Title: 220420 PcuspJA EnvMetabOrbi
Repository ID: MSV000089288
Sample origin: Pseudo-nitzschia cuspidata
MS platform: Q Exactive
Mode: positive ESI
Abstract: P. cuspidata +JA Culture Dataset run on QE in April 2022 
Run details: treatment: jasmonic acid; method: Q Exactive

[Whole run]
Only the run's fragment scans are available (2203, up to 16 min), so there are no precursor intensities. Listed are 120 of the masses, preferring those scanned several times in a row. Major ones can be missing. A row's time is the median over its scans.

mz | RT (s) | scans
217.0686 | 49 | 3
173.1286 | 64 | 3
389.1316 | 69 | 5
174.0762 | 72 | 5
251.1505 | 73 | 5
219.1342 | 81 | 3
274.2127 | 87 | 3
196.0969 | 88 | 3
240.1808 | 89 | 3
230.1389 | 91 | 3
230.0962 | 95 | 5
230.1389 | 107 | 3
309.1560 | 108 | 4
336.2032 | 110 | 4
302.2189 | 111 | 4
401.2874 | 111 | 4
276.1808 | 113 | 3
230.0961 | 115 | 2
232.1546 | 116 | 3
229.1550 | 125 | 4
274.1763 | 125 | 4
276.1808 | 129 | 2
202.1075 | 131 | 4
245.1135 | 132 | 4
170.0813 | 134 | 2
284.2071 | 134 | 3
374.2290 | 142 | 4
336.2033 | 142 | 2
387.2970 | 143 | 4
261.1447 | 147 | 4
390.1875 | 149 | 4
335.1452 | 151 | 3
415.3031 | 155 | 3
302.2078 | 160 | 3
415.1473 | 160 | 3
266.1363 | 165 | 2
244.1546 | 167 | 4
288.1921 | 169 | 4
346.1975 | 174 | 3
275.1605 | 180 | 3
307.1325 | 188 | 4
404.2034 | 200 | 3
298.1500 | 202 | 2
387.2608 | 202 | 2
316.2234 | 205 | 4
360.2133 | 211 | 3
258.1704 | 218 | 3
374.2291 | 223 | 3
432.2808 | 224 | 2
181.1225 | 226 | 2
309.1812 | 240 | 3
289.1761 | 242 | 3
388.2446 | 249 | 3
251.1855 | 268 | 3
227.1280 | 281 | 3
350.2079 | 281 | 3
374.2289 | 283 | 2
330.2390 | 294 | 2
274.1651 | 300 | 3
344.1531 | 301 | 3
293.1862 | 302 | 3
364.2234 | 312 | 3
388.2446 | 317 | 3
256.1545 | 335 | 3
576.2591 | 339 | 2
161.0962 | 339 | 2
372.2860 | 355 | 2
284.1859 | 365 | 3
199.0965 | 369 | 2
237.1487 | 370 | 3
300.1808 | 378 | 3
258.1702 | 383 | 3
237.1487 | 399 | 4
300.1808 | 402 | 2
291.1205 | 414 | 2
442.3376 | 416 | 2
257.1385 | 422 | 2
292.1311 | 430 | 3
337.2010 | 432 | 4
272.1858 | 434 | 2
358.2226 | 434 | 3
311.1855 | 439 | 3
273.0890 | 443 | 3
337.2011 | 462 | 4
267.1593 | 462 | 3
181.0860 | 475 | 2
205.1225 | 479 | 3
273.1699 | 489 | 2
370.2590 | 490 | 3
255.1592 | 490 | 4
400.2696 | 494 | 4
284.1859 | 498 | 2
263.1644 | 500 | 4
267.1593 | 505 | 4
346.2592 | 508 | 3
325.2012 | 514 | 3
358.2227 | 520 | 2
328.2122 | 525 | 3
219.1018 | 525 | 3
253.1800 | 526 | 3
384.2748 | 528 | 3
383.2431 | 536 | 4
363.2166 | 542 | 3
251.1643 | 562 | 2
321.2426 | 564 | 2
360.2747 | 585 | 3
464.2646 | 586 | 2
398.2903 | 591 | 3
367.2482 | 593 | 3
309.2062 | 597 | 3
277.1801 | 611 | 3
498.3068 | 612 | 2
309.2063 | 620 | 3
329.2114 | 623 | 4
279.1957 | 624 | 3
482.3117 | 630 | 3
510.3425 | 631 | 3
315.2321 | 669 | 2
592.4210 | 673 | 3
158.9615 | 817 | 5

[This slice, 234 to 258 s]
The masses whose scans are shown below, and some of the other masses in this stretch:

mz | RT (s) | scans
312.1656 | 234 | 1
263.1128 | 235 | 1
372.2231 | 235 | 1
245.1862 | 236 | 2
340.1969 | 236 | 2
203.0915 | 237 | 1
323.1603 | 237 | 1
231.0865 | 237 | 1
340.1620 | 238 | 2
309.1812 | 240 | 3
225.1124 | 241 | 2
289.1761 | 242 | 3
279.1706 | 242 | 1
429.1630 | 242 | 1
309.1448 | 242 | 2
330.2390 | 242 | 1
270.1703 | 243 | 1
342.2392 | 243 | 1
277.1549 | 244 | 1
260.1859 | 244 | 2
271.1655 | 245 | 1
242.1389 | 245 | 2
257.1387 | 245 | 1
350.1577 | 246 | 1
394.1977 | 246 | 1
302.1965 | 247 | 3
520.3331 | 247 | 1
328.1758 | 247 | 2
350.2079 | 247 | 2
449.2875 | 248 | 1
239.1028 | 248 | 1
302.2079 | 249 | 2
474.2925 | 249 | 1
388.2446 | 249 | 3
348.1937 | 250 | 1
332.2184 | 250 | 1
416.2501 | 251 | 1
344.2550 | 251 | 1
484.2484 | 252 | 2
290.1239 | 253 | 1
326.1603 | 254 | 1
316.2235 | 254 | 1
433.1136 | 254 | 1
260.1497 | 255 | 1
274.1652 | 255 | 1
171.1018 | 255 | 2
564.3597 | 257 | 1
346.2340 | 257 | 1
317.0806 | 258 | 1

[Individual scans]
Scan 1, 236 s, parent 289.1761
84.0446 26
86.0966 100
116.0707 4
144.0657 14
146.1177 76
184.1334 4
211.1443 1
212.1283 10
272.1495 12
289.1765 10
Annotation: C13H25N2O5+; most likely C13H24N2O5 as [M+H]+. No structure assigned. Confidence 1.00.
Possible structures for C13H24N2O5 [M+H]+ (probability):
  COC(=O)C(N)CCC(=O)NC(CC(C)C)C(=O)OC (in silico): 0.13
  other: 0.87
Annotated peaks:
  289.1765: C13H25N2O5+ precursor
  272.1495: C13H22NO5+ (loss of NH3)
  212.1283: C11H18NO3+ (loss of C2H7NO2)
  146.1177: C7H16NO2+ (loss of C6H9NO3)
  144.0657: C6H10NO3+ (loss of C7H15NO2)
  86.0966: C5H12N+
  84.0446: C4H6NO+

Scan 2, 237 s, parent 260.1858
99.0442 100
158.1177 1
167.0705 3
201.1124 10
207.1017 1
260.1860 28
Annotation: The ion is C13H26NO4+. Confidence 1.00.
Possible structures for C13H26NO4 [M]+ (probability):
  [4-carboxy-3-(3-methylbutanoyloxy)butyl]-trimethylazanium, CC(C)CC(=O)OC(CC[N+](C)(C)C)CC(=O)O: 0.09
  (4-carboxy-3-pentanoyloxybutyl)-trimethylazanium, CCCCC(=O)OC(CC[N+](C)(C)C)CC(=O)O: 0.05
  other: 0.86
Annotated peaks:
  260.1860: C13H26NO4+ precursor
  201.1124: C10H17O4+ (loss of C3H9N)
  99.0442: C5H7O2+ (loss of C8H19NO2)

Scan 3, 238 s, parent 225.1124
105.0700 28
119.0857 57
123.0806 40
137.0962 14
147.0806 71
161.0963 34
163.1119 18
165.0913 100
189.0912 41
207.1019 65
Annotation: The ion is C12H17O4+. Confidence 1.00.
Annotated peaks:
  207.1019: C12H15O3+ (loss of H2O)
  189.0912: C12H13O2+ (loss of 2 H2O)
  165.0913: C10H13O2+ (loss of C2H4O2)
  163.1119: C11H15O+ (loss of CH2O3)
  161.0963: C11H13O+ (loss of CH2O2 + H2O)
  147.0806: C10H11O+ (loss of C2H6O3)
  137.0962: C9H13O+ (loss of C3H4O3)
  119.0857: C9H11+ (loss of C3H6O4)
  105.0700: C8H9+ (loss of C4H8O4)

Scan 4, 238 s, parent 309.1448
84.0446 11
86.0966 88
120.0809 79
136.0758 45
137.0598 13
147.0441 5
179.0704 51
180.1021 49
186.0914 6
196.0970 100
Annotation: C15H21N2O5+; most likely C15H20N2O5 as [M+H]+. No structure assigned. Confidence 0.96. Class: Carboxylic acids and derivatives.
Possible structures for C15H20N2O5 [M+H]+ (probability):
  COC(=O)C(Cc1ccccc1)NC(=O)CCC(N)C(=O)O (in silico): 0.15
  other: 0.85
Annotated peaks:
  196.0970: C10H14NO3+ (loss of C5H7NO2)
  186.0914: C12H12NO+ (loss of C3H9NO4)
  180.1021: C10H14NO2+ (loss of C5H7NO3)
  179.0704: C10H11O3+ (loss of C5H10N2O2)
  147.0441: C9H7O2+ (loss of C6H14N2O3)
  137.0598: C8H9O2+ (loss of C7H12N2O3)
  136.0758: C8H10NO+ (loss of C7H11NO4)
  120.0809: C8H10N+ (loss of C7H11NO5)
  86.0966: C5H12N+
  84.0446: C4H6NO+

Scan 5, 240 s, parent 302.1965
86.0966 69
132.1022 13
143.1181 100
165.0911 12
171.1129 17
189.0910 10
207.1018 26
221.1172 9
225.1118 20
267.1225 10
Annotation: Best ion formula, uncertain: C15H28NO5+. This scan alone may not settle the call. Confidence 0.80.
Annotated peaks:
  225.1118: C12H17O4+
  221.1172: C13H17O3+
  207.1018: C12H15O3+
  189.0910: C12H13O2+
  165.0911: C10H13O2+

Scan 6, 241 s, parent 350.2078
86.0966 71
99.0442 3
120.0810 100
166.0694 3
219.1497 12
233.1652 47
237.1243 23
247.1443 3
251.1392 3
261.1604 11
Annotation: C18H28N3O4+; most likely C18H27N3O4 as [M+H]+. No structure assigned. Confidence 0.97.
Possible structures for C18H27N3O4 [M+H]+ (probability):
  Leu-Phe-Ala, CC(C)CC(N)C(=O)NC(Cc1ccccc1)C(=O)NC(C)C(=O)O: 0.06
  Phe-Leu-Ala, CC(C)CC(NC(=O)C(N)Cc1ccccc1)C(=O)NC(C)C(=O)O: 0.04
  other: 0.90
Annotated peaks:
  261.1604: C15H21N2O2+ (loss of C3H7NO2)
  237.1243: C12H17N2O3+ (loss of C6H11NO)
  233.1652: C14H21N2O+ (loss of C4H7NO3)
  219.1497: C13H19N2O+ (loss of C5H9NO3)
  120.0810: C8H10N+
  86.0966: C5H12N+

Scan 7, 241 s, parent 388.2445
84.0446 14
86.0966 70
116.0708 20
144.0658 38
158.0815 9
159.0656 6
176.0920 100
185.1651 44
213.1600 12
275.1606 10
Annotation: C18H34N3O6+; most likely C18H33N3O6 as [M+H]+. No structure assigned. Confidence 0.99.
Annotated peaks:
  275.1606: C12H23N2O5+ (loss of C6H11NO)
  213.1600: C11H21N2O2+ (loss of C7H13NO4)
  185.1651: C10H21N2O+
  176.0920: C7H14NO4+
  159.0656: C7H11O4+
  158.0815: C7H12NO3+
  144.0658: C6H10NO3+
  116.0708: C5H10NO2+
  86.0966: C5H12N+
  84.0446: C4H6NO+

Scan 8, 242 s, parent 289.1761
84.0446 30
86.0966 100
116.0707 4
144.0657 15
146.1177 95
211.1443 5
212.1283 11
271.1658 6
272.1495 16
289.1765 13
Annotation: C13H25N2O5+; most likely C13H24N2O5 as [M+H]+. No structure assigned. Confidence 1.00. Class: Carboxylic acids and derivatives.
Possible structures for C13H24N2O5 [M+H]+ (probability):
  COC(=O)C(N)CCC(=O)NC(CC(C)C)C(=O)OC (in silico): 0.13
  other: 0.87
Annotated peaks:
  289.1765: C13H25N2O5+ precursor
  272.1495: C13H22NO5+ (loss of NH3)
  271.1658: C13H23N2O4+ (loss of H2O)
  212.1283: C11H18NO3+ (loss of C2H7NO2)
  211.1443: C11H19N2O2+ (loss of C2H6O3)
  146.1177: C7H16NO2+ (loss of C6H9NO3)
  144.0657: C6H10NO3+ (loss of C7H15NO2)
  116.0707: C5H10NO2+ (loss of C8H15NO3)
  86.0966: C5H12N+
  84.0446: C4H6NO+

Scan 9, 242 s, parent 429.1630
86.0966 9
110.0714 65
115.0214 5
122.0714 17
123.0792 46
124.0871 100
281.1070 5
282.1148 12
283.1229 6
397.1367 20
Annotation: Ranked ion formulas (unconfirmed): C18H29N4O4S2+ 0.30. Mass differences fit CH4O to 397.1367. Fragments with one fitting formula: 124.0871 C6H10N3+, 122.0714 C6H8N3+, 110.0714 C5H8N3+, 86.0966 C5H12N+. Possible markers: 110.0714 (histidine immonium).

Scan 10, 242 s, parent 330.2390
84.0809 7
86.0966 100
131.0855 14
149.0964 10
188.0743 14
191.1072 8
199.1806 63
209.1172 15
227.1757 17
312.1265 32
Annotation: C16H32N3O4+; most likely C16H31N3O4 as [M+H]+. No structure assigned. Confidence 0.76.
Annotated peaks:
  227.1757: C12H23N2O2+ (loss of C4H9NO2)
  199.1806: C11H23N2O+ (loss of C5H9NO3)
  149.0964: C10H13O+
  131.0855: C10H11+
  86.0966: C5H12N+
  84.0809: C5H10N+

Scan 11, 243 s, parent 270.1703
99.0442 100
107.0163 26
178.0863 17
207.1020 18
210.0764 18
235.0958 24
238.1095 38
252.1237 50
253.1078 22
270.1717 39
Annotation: Best ion formula, uncertain: C14H24NO4+. Another ion of the same compound would help confirm this.

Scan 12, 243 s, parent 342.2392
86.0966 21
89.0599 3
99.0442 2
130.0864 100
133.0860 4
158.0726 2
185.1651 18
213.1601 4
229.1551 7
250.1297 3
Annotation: [M+H]+ of C17H31N3O4; a weak lead is Leu-Ile-Pro, CCC(C)C(NC(=O)C(N)CC(C)C)C(=O)N1CCCC1C(=O)O or something close to it. Confidence 0.50.
Annotated peaks:
  229.1551: C11H21N2O3+ (loss of C6H11NO)
  213.1601: C11H21N2O2+ (loss of C6H11NO2)
  185.1651: C10H21N2O+ (loss of C7H11NO3)
  130.0864: C6H12NO2+
  86.0966: C5H12N+

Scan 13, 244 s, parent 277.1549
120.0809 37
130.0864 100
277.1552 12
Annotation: C15H21N2O3+; most likely C15H20N2O3 as [M+H]+. No structure assigned. Confidence 0.86.
Possible structures for C15H20N2O3 [M+H]+ (probability):
  COC(=O)C1CCCN1C(=O)C(N)Cc1ccccc1 (in silico): 0.10
  COC(=O)NC(C(=O)N1CCc2ccccc21)C(C)C: 0.03
  other: 0.87
Annotated peaks:
  277.1552: C15H21N2O3+ precursor
  130.0864: C6H12NO2+ (loss of C9H9NO)
  120.0809: C8H10N+ (loss of C7H11NO3)

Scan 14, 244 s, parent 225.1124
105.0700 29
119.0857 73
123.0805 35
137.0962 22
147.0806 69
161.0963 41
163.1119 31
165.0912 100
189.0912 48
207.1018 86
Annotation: The ion is C12H17O4+. Confidence 1.00.
Annotated peaks:
  207.1018: C12H15O3+ (loss of H2O)
  189.0912: C12H13O2+ (loss of 2 H2O)
  165.0912: C10H13O2+ (loss of C2H4O2)
  163.1119: C11H15O+ (loss of CH2O3)
  161.0963: C11H13O+ (loss of CH2O2 + H2O)
  147.0806: C10H11O+ (loss of C2H6O3)
  137.0962: C9H13O+ (loss of C3H4O3)
  119.0857: C9H11+ (loss of C3H6O4)
  105.0700: C8H9+ (loss of C4H8O4)

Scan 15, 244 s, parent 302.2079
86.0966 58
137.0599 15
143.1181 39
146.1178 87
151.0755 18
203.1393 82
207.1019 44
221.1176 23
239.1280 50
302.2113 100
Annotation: Ranked ion formulas (unconfirmed): C14H28N3O4+ 0.12. Fragments with one fitting formula: 151.0755 C9H11O2+, 146.1178 C7H16NO2+, 143.1181 C7H15N2O+, 137.0599 C8H9O2+, 86.0966 C5H12N+. Possible markers: 86.0966 (leucine or isoleucine immonium).

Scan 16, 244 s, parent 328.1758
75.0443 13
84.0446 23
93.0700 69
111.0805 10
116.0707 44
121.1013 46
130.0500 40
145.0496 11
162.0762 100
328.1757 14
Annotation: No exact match. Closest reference: a known compound, CC(=CCNC(CCC(=O)O)C(=O)O)CCC=C(C)C(=O)O ([M+H]+ 314.1598), shifted by +14.0157 (+CH2). Likely C16H25NO6, observed as [M+H]+. Reads as one more CH2 (methylated form or homolog).
Annotated peaks:
  328.1757: C16H26NO6+ precursor
  162.0762: C6H12NO4+ (loss of C10H14O2)
  130.0500: C5H8NO3+ (loss of C11H18O3)
  116.0707: C5H10NO2+
  111.0805: C7H11O+
  93.0700: C7H9+
  84.0446: C4H6NO+
  75.0443: C3H7O2+

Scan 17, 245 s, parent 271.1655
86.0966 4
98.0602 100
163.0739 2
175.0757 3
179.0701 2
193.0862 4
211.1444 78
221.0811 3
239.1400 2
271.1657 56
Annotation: Best ion formula, uncertain: C13H23N2O4+. Confidence 0.82.
Annotated peaks:
  271.1657: C13H23N2O4+ precursor
  211.1444: C11H19N2O2+ (loss of C2H4O2)
  98.0602: C5H8NO+ (loss of C8H15NO3)
  86.0966: C5H12N+ (loss of C8H11NO4)

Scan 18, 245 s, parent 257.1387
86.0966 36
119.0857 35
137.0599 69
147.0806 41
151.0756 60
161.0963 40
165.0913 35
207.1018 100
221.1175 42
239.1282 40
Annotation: Mass differences fit H2O to 239.1282, 2 H2O to 221.1175. Fragments with one fitting formula: 165.0913 C10H13O2+, 151.0756 C9H11O2+, 137.0599 C8H9O2+, 119.0857 C9H11+, 86.0966 C5H12N+. Possible markers: 86.0966 (leucine or isoleucine immonium).

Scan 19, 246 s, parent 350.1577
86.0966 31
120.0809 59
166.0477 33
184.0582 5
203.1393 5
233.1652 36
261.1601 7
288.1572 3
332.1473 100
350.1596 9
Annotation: Elutes with scan 16, and the two masses fit one molecule, C16H25NO6, as [M+H]+ there and [M+Na]+ here. That would make the ion C16H25NNaO6+.
Annotated peaks:
  350.1596: C16H25NNaO6+ precursor
  332.1473: C16H23NNaO5+ (loss of H2O)
  184.0582: C6H11NNaO4+ (loss of C10H14O2)
  166.0477: C6H9NNaO3+ (loss of C10H16O3)
  120.0809: C8H10N+
  86.0966: C5H12N+

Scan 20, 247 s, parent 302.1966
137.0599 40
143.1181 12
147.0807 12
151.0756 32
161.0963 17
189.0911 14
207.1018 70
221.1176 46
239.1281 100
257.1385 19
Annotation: Best ion formula, uncertain: C15H28NO5+. Confidence 0.82.
Annotated peaks:
  257.1385: C13H21O5+ (loss of C2H7N)
  239.1281: C13H19O4+
  221.1176: C13H17O3+
  207.1018: C12H15O3+
  189.0911: C12H13O2+
  161.0963: C11H13O+
  151.0756: C9H11O2+
  147.0807: C10H11O+
  137.0599: C8H9O2+

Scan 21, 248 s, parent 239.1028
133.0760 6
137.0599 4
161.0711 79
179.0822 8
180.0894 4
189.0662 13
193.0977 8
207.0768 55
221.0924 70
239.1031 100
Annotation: C11H15N2O4+; most likely C11H14N2O4 as [M+H]+. No structure assigned. Confidence 0.99.
Possible structures for C11H14N2O4 [M+H]+ (probability):
  3-[5-(3-methoxy-3-oxopropyl)pyrazin-2-yl]propanoic acid, COC(=O)CCc1cnc(CCC(=O)O)cn1: 0.18
  other: 0.82
Annotated peaks:
  239.1031: C11H15N2O4+ precursor
  221.0924: C11H13N2O3+ (loss of H2O)
  207.0768: C10H11N2O3+ (loss of CH4O)
  193.0977: C10H13N2O2+ (loss of CH2O2)
  189.0662: C10H9N2O2+
  179.0822: C9H11N2O2+ (loss of C2H4O2)
  161.0711: C9H9N2O+ (loss of C2H6O3)
  137.0599: C8H9O2+ (loss of C3H6N2O2)
  133.0760: C8H9N2+ (loss of C3H6O4)

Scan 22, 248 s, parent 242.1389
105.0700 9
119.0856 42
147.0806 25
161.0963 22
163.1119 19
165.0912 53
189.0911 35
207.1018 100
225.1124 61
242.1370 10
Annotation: C12H20NO4+; most likely C12H16O4 as [M+NH4]+. No structure assigned. Confidence 0.96.
Annotated peaks:
  242.1370: C12H20NO4+ precursor
  225.1124: C12H17O4+ (loss of NH3)
  207.1018: C12H15O3+ (loss of H2O + NH3)
  189.0911: C12H13O2+ (loss of 2 H2O + NH3)
  165.0912: C10H13O2+ (loss of C2H7NO2)
  163.1119: C11H15O+ (loss of CH5NO3)
  161.0963: C11H13O+
  147.0806: C10H11O+
  119.0856: C9H11+ (loss of C3H9NO4)
  105.0700: C8H9+ (loss of C4H11NO4)

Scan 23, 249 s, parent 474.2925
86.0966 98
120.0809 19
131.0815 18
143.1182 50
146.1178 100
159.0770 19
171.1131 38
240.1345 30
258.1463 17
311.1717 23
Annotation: Best ion formula, uncertain: C21H40N5O7+. Confidence 0.60.
Annotated peaks:
  311.1717: C14H23N4O4+ (loss of C7H17NO3)
  240.1345: C11H18N3O3+
  171.1131: C8H15N2O2+
  159.0770: C6H11N2O3+
  146.1178: C7H16NO2+
  143.1182: C7H15N2O+
  131.0815: C5H11N2O2+
  120.0809: C8H10N+
  86.0966: C5H12N+

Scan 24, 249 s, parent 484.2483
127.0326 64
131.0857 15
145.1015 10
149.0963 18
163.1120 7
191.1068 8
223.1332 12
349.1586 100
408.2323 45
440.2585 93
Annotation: Ranked ion formulas (unconfirmed): C23H38N3O6S+ 0.23. Mass differences fit CO2 to 440.2585. Fragments with one fitting formula: 163.1120 C11H15O+, 149.0963 C10H13O+, 145.1015 C11H13+, 131.0857 C10H11+.

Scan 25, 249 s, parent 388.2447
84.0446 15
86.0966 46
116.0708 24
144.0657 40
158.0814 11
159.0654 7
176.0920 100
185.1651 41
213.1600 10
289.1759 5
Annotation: C18H34N3O6+; most likely C18H33N3O6 as [M+H]+. No structure assigned. Confidence 0.99.
Annotated peaks:
  289.1759: C13H25N2O5+ (loss of C5H9NO)
  213.1600: C11H21N2O2+ (loss of C7H13NO4)
  185.1651: C10H21N2O+
  176.0920: C7H14NO4+
  159.0654: C7H11O4+
  158.0814: C7H12NO3+
  144.0657: C6H10NO3+
  116.0708: C5H10NO2+
  86.0966: C5H12N+
  84.0446: C4H6NO+

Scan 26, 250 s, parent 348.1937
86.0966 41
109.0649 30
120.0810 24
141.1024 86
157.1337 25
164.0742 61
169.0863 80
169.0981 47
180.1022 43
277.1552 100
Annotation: Fragments with one fitting formula: 169.0863 C9H13O3+, 157.1337 C8H17N2O+, 141.1024 C7H13N2O+, 120.0810 C8H10N+, 109.0649 C7H9O+, 86.0966 C5H12N+. Possible markers: 120.0810 (phenylalanine immonium), 86.0966 (leucine or isoleucine immonium).

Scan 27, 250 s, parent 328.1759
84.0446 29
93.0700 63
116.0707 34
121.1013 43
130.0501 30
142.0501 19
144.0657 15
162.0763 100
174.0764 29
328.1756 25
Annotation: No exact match. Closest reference: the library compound, CC(=CCNC(CCC(=O)O)C(=O)O)CCC=C(C)C(=O)O ([M+H]+ 314.1598), shifted by +14.0157 (+CH2). Formula C16H25NO6, [M+H]+. Reads as one more CH2 (methylated form or homolog). Treat the relationship as a lead only.
Annotated peaks:
  328.1756: C16H26NO6+ precursor
  162.0763: C6H12NO4+ (loss of C10H14O2)
  144.0657: C6H10NO3+ (loss of C10H16O3)
  130.0501: C5H8NO3+ (loss of C11H18O3)
  116.0707: C5H10NO2+
  93.0700: C7H9+
  84.0446: C4H6NO+

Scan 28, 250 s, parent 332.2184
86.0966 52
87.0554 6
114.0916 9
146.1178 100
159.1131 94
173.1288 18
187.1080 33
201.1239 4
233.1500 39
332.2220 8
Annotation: C15H30N3O5+; most likely C15H29N3O5 as [M+H]+. No structure assigned. Confidence 0.98.
Annotated peaks:
  332.2220: C15H30N3O5+ precursor
  233.1500: C10H21N2O4+ (loss of C5H9NO)
  201.1239: C9H17N2O3+ (loss of C6H13NO2)
  187.1080: C8H15N2O3+ (loss of C7H15NO2)
  173.1288: C8H17N2O2+ (loss of C7H13NO3)
  159.1131: C7H15N2O2+ (loss of C8H15NO3)
  146.1178: C7H16NO2+ (loss of C8H14N2O3)
  114.0916: C6H12NO+
  87.0554: C3H7N2O+
  86.0966: C5H12N+

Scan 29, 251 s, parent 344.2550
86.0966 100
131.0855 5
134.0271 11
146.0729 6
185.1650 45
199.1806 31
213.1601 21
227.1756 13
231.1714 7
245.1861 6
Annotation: [M+H]+ of C17H33N3O4; a weak lead is Val-Leu-Ile, CCC(C)C(NC(=O)C(CC(C)C)NC(=O)C(N)C(C)C)C(=O)O or something close to it. Confidence 0.50. Class: Polypeptides.
Annotated peaks:
  245.1861: C12H25N2O3+ (loss of C5H9NO)
  231.1714: C11H23N2O3+ (loss of C6H11NO)
  227.1756: C12H23N2O2+ (loss of C5H11NO2)
  213.1601: C11H21N2O2+ (loss of C6H13NO2)
  199.1806: C11H23N2O+ (loss of C6H11NO3)
  185.1650: C10H21N2O+ (loss of C7H13NO3)
  131.0855: C10H11+
  86.0966: C5H12N+

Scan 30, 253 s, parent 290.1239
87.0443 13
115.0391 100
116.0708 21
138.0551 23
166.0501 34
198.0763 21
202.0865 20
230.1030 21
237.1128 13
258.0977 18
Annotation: C12H20NO7+; most likely C12H19NO7 as [M+H]+. No structure assigned. Confidence 0.96. Class: Carboxylic acids and derivatives.
Possible structures for C12H19NO7 [M+H]+ (probability):
  COC(=O)CCC(=O)NC(CCC(=O)OC)C(=O)OC: 0.11
  other: 0.89
Annotated peaks:
  258.0977: C11H16NO6+ (loss of CH4O)
  230.1030: C10H16NO5+ (loss of C2H4O2)
  198.0763: C9H12NO4+ (loss of C3H8O3)
  138.0551: C7H8NO2+ (loss of C5H12O5)
  116.0708: C5H10NO2+ (loss of C7H10O5)
  115.0391: C5H7O3+ (loss of C7H13NO4)
  87.0443: C4H7O2+

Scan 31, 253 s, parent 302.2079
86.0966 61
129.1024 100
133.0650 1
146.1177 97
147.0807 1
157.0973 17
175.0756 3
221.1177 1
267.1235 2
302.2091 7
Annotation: C14H28N3O4+; most likely C14H27N3O4 as [M+H]+. No structure assigned. Confidence 0.99.
Annotated peaks:
  302.2091: C14H28N3O4+ precursor
  157.0973: C7H13N2O2+ (loss of C7H15NO2)
  146.1177: C7H16NO2+ (loss of C7H12N2O2)
  129.1024: C6H13N2O+ (loss of C8H15NO3)
  86.0966: C5H12N+

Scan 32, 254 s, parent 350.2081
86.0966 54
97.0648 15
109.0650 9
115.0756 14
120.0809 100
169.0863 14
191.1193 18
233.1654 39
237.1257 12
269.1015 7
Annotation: Best ion formula, uncertain: C18H28N3O4+. Confidence 0.57.
Possible structures for C18H27N3O4 [M+H]+ (probability):
  Leu-Phe-Ala, CC(C)CC(N)C(=O)NC(Cc1ccccc1)C(=O)NC(C)C(=O)O: 0.26
  Phe-Leu-Ala, CC(C)CC(NC(=O)C(N)Cc1ccccc1)C(=O)NC(C)C(=O)O: 0.06
  Ala-Phe-Leu, CC(C)CC(NC(=O)C(Cc1ccccc1)NC(=O)C(C)N)C(=O)O: 0.05
  Ile-Phe-Ala, CCC(C)C(N)C(=O)NC(Cc1ccccc1)C(=O)NC(C)C(=O)O: 0.03
  other: 0.60
Annotated peaks:
  237.1257: C15H15N3+•
  233.1654: C14H21N2O+ (loss of C4H7NO3)
  169.0863: C9H13O3+ (loss of C9H15N3O)
  120.0809: C8H10N+
  115.0756: C6H11O2+
  109.0650: C7H9O+
  97.0648: C6H9O+
  86.0966: C5H12N+

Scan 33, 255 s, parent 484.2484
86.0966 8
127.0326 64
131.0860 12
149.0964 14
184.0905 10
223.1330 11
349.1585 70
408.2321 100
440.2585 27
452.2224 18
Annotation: Ranked ion formulas (unconfirmed): C23H38N3O6S+ 0.16. Mass differences fit CH4O to 452.2224, CO2 to 440.2585. Fragments with one fitting formula: 149.0964 C10H13O+, 131.0860 C10H11+, 86.0966 C5H12N+.

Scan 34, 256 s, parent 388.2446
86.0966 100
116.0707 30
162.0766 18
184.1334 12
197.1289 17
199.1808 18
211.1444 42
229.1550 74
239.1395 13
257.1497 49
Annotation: C18H34N3O6+; most likely C18H33N3O6 as [M+H]+. No structure assigned. Confidence 0.99.
Annotated peaks:
  257.1497: C12H21N2O4+ (loss of C6H13NO2)
  239.1395: C12H19N2O3+ (loss of C6H15NO3)
  229.1550: C11H21N2O3+ (loss of C7H13NO3)
  211.1444: C11H19N2O2+ (loss of C7H15NO4)
  199.1808: C11H23N2O+ (loss of C7H11NO5)
  197.1289: C10H17N2O2+ (loss of C8H17NO4)
  184.1334: C10H18NO2+
  162.0766: C6H12NO4+
  116.0707: C5H10NO2+
  86.0966: C5H12N+

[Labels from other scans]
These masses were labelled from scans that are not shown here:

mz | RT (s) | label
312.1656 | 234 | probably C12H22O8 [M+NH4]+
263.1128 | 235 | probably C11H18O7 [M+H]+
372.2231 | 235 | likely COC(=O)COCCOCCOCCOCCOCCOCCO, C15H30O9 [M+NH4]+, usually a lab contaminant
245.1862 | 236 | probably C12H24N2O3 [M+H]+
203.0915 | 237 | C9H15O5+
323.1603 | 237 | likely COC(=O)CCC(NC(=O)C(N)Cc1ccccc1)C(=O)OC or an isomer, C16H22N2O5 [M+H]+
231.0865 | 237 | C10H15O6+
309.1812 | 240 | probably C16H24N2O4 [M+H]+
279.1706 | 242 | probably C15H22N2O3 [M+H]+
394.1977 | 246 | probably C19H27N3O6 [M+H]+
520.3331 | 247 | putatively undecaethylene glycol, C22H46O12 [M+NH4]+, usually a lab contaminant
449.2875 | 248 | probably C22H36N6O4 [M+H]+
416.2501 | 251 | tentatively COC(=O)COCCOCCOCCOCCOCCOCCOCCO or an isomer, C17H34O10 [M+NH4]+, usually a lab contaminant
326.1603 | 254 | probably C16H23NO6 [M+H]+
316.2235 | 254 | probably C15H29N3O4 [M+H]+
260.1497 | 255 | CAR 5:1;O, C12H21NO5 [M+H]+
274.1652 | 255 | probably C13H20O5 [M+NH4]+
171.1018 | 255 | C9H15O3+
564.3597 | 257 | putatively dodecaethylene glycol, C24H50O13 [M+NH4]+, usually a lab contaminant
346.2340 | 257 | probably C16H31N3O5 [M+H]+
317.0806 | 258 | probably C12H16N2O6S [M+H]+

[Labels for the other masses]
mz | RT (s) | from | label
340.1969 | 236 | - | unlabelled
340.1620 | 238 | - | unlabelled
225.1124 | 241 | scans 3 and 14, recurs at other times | C12H17O4+ (perhaps background, or a peak's tail)
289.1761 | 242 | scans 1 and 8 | probably C13H24N2O5 [M+H]+
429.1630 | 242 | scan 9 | unlabelled
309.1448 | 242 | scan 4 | probably C15H20N2O5 [M+H]+
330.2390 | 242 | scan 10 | probably C16H31N3O4 [M+H]+
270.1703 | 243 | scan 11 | tentatively C14H24NO4+
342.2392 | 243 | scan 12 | tentatively Leu-Ile-Pro or an isomer, C17H31N3O4 [M+H]+
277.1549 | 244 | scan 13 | probably C15H20N2O3 [M+H]+
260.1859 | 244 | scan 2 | C13H26NO4+
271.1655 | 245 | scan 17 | tentatively C13H23N2O4+
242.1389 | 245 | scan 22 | probably C12H16O4 [M+NH4]+
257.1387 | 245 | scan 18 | unlabelled
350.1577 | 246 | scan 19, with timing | probably [M+Na]+ of the molecule that gives 328.1758 (C16H25NO6)
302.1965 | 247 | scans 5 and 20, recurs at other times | tentatively C15H28NO5+ (perhaps background, or a peak's tail)
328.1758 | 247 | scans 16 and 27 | probably C16H25NO6 [M+H]+
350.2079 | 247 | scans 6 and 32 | probably C18H27N3O4 [M+H]+
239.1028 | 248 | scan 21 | probably C11H14N2O4 [M+H]+
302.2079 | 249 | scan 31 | probably C14H27N3O4 [M+H]+
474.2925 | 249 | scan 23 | tentatively C21H40N5O7+
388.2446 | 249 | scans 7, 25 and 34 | probably C18H33N3O6 [M+H]+
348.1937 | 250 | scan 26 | unlabelled
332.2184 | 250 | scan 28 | probably C15H29N3O5 [M+H]+
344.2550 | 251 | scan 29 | tentatively Val-Leu-Ile or an isomer, C17H33N3O4 [M+H]+
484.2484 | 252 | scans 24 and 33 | unlabelled
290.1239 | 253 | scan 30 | probably C12H19NO7 [M+H]+
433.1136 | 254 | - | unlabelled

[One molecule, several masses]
- At 247 s, 2 masses probably come from one molecule, C16H25NO6: 328.1758 [M+H]+ and 350.1577 [M+Na]+.